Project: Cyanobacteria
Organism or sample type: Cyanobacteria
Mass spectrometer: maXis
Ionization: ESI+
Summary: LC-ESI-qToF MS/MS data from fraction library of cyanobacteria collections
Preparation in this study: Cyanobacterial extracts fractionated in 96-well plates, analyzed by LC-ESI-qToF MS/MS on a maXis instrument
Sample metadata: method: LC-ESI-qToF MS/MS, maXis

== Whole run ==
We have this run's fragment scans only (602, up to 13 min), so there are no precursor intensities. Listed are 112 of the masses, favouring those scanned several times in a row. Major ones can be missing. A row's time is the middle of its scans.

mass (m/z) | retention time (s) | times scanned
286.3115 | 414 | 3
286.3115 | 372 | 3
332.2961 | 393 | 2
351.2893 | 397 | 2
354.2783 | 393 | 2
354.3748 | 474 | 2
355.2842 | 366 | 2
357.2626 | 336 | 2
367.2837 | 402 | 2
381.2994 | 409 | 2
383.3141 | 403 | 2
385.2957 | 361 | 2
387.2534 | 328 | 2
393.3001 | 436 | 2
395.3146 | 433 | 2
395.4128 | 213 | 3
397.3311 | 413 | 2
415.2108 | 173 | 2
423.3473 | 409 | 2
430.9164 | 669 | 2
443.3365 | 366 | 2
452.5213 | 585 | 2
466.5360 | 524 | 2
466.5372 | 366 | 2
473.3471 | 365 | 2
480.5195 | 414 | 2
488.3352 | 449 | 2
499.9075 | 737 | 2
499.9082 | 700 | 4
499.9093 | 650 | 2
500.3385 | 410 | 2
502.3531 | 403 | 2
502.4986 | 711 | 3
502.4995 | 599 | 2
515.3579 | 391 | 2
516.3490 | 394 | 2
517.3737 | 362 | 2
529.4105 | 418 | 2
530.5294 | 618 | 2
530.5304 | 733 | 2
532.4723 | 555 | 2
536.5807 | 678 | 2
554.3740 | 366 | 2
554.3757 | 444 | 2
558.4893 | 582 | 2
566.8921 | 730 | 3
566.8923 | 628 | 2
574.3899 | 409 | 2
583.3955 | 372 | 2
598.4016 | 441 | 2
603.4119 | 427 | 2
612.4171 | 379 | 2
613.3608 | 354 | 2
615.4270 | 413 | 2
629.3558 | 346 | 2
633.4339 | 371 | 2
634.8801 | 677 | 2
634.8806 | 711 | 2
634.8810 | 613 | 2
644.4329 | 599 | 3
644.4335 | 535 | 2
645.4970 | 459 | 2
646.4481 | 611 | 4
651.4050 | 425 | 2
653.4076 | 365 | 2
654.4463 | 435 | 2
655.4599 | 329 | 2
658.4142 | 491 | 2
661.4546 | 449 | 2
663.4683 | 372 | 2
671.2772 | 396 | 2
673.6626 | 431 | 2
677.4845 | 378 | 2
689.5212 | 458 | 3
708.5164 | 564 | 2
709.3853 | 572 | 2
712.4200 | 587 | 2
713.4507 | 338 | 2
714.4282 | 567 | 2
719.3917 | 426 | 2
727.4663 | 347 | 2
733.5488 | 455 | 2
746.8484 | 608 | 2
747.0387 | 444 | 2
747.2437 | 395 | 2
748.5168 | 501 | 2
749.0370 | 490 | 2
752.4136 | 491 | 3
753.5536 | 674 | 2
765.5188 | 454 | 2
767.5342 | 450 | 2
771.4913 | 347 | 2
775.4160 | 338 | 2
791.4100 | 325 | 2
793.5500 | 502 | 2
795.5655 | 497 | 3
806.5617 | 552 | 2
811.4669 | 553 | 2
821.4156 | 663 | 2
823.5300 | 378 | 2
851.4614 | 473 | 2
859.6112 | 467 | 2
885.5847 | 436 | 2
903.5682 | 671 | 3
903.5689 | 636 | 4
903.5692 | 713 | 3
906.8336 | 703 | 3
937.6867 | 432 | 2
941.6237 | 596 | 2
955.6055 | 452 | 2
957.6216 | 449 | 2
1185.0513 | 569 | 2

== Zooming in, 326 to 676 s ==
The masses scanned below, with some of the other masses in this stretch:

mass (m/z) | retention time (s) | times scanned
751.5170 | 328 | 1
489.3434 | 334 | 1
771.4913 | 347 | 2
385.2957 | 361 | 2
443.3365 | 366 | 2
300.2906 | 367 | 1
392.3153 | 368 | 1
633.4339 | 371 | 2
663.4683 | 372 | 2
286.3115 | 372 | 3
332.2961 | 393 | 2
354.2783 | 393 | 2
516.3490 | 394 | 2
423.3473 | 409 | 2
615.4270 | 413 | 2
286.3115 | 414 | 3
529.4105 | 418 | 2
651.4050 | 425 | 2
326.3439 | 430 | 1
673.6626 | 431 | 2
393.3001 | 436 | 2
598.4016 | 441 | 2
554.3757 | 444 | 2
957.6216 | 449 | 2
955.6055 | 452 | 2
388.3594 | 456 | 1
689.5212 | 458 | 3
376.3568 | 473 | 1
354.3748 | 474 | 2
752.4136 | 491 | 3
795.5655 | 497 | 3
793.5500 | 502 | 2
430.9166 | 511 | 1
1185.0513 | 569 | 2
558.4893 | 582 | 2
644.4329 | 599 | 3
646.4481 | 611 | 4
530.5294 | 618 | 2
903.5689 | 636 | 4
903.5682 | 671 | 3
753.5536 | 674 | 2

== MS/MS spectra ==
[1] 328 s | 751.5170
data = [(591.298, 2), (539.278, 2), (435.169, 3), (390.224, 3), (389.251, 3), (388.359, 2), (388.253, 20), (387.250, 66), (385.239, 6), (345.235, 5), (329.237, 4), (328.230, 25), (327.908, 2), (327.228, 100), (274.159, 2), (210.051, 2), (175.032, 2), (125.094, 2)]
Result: Best ion formula, uncertain: C44H72NaO8+.

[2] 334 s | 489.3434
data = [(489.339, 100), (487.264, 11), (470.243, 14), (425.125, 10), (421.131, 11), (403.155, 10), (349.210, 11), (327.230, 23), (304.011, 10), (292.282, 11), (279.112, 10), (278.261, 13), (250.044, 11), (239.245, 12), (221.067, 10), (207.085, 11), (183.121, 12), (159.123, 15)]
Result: Best ion formula, uncertain: C26H49O8+. Another ion of the same compound would help confirm this.

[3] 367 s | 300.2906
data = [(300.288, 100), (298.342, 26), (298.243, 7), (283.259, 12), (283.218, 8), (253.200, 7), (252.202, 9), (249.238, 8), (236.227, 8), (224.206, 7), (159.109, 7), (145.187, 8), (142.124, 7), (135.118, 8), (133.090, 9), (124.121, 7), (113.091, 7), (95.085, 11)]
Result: Best ion formula, uncertain: C18H38NO2+.

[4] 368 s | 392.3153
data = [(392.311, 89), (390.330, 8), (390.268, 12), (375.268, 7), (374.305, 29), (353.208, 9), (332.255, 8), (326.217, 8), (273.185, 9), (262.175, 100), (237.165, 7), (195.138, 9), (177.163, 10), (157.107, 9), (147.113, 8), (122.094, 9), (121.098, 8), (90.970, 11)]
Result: Best ion formula, uncertain: C24H42NO3+.

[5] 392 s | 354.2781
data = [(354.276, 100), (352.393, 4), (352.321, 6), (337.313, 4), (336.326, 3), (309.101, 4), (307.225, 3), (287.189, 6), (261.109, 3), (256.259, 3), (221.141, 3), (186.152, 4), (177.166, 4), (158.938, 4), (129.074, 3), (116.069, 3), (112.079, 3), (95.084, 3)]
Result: Best ion formula, uncertain: C22H37NNaO+. Another ion of the same compound would help confirm this.

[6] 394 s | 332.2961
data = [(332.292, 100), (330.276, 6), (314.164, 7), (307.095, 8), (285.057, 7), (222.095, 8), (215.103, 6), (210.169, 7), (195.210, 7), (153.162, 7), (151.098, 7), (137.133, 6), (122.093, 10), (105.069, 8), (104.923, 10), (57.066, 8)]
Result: Best ion formula, uncertain: C22H38NO+. A better scan would help confirm this.

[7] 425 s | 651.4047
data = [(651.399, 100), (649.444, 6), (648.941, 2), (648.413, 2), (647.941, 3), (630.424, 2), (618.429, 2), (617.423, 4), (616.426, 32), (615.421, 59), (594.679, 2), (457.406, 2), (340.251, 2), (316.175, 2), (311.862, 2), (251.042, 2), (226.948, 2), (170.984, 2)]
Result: C35H61ClNaO7+; most likely C35H61ClO7 as [M+Na]+. No structure assigned.
Chance of each structure for C35H61ClO7 [M+Na]+: 0.46 CCC(CCC(C)C1CCC2C3CC(Cl)C4(O)CC(OC5OC(CO)C(O)C(O)C5O)CCC4(C)C3CCC12C)C(C)C | 0.54 not listed
Fragment ions: 651.399: precursor | 615.421: C35H60NaO7+ (loss of HCl)

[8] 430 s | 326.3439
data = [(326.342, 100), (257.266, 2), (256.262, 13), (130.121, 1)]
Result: [M+H]+ of C21H43NO; a weak lead is amylamine-C16:0, CCCCCCCCCCCCCCCC(=O)NCCCCC or something close to it.
Fragment ions: 326.342: precursor | 256.262: C16H34NO+ (loss of C5H10) | 130.121: C7H16NO+

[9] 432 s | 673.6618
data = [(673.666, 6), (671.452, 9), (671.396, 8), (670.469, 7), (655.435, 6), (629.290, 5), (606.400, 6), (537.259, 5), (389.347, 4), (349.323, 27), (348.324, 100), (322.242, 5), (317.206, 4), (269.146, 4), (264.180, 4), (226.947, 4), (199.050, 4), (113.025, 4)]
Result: Appears at about the same time as scan 8, and together they fit one molecule, C21H43NO, as [M+H]+ there and [2M+Na]+ here. [2M+Na]+ of C21H43NO; a weak lead is amylamine-C16:0, CCCCCCCCCCCCCCCC(=O)NCCCCC or something close to it. Another ion of the same compound would help confirm this.

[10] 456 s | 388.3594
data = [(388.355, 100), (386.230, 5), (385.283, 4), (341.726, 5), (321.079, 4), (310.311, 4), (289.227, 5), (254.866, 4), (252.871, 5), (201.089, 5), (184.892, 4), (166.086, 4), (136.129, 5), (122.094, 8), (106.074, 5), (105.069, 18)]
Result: Best ion formula, uncertain: C26H46NO+.

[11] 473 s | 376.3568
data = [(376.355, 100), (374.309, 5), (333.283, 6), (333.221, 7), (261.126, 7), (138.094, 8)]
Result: Best ion formula, uncertain: C23H47NNaO+. Another ion of the same compound would help confirm this.

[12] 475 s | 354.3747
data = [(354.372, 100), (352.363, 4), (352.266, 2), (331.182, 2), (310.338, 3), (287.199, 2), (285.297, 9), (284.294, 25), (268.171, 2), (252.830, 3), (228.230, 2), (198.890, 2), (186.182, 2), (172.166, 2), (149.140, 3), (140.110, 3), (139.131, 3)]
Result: [M+H]+ of C23H47NO; a weak lead is N-nonyltetradecanamide, CCCCCCCCCCCCCC(=O)NCCCCCCCCC or something close to it.

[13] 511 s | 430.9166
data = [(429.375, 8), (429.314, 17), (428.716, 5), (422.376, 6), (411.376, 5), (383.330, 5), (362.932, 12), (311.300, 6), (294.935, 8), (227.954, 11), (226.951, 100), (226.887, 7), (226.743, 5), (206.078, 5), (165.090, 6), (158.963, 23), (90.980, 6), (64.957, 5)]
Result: Reads as salt cluster ion.

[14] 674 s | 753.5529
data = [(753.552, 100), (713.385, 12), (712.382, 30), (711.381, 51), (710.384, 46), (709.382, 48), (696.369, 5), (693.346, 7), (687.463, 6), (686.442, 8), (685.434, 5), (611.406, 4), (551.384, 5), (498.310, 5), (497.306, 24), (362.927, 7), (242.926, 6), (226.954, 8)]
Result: Best ion formula, uncertain: C41H78NaO10+. Another ion of the same compound would help confirm this. Some main peaks are unassigned, so the spectrum may be mixed.

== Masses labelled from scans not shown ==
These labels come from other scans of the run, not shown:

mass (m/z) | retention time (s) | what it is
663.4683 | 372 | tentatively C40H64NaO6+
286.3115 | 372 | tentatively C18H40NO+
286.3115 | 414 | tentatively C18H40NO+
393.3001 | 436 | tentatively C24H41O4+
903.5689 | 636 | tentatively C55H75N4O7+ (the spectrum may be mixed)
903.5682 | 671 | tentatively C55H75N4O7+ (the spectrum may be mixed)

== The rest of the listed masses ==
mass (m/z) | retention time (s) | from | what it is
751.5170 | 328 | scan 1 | tentatively C44H72NaO8+
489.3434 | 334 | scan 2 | tentatively C26H49O8+
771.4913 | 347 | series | likely an ethoxylated polymer, one of a series with steps of C2H4O
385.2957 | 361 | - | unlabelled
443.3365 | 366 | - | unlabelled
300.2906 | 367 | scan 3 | tentatively C18H38NO2+
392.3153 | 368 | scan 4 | tentatively C24H42NO3+
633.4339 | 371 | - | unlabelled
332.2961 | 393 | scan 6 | tentatively C22H38NO+
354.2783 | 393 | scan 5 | tentatively C22H37NNaO+
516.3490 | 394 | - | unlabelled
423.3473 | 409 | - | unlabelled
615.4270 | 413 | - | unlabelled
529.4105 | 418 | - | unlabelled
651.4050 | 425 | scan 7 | probably C35H61ClO7 [M+Na]+
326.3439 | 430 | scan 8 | tentatively amylamine-C16:0 or an isomer, C21H43NO [M+H]+, usually a lab contaminant
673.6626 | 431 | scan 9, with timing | probably [2M+Na]+ of the molecule that gives 326.3439 (tentatively amylamine-C16:0 or an isomer), usually a lab contaminant
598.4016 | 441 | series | likely an ethoxylated polymer, one of a series with steps of C2H4O
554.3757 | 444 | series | likely an ethoxylated polymer, one of a series with steps of C2H4O
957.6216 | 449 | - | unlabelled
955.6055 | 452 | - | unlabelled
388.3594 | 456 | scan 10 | tentatively C26H46NO+
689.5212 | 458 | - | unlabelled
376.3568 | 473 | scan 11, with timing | probably [M+Na]+ of the molecule that gives 354.3748 (tentatively N-nonyltetradecanamide or an isomer)
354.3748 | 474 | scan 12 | tentatively N-nonyltetradecanamide or an isomer, C23H47NO [M+H]+
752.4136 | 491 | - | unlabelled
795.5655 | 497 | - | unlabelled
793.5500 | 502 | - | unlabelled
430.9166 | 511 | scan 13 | probably a salt cluster ion
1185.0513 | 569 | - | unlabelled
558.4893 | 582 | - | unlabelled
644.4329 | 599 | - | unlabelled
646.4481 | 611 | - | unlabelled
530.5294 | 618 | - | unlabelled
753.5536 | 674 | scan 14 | tentatively C41H78NaO10+ (the spectrum may be mixed)

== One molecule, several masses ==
- At 430 s, 2 masses probably come from one molecule, tentatively amylamine-C16:0 or an isomer (C21H43NO), usually a lab contaminant: 326.3439 [M+H]+ and 673.6626 [2M+Na]+.
- At 474 s, 2 masses probably come from one molecule, tentatively N-nonyltetradecanamide or an isomer (C23H47NO): 354.3748 [M+H]+ and 376.3568 [M+Na]+.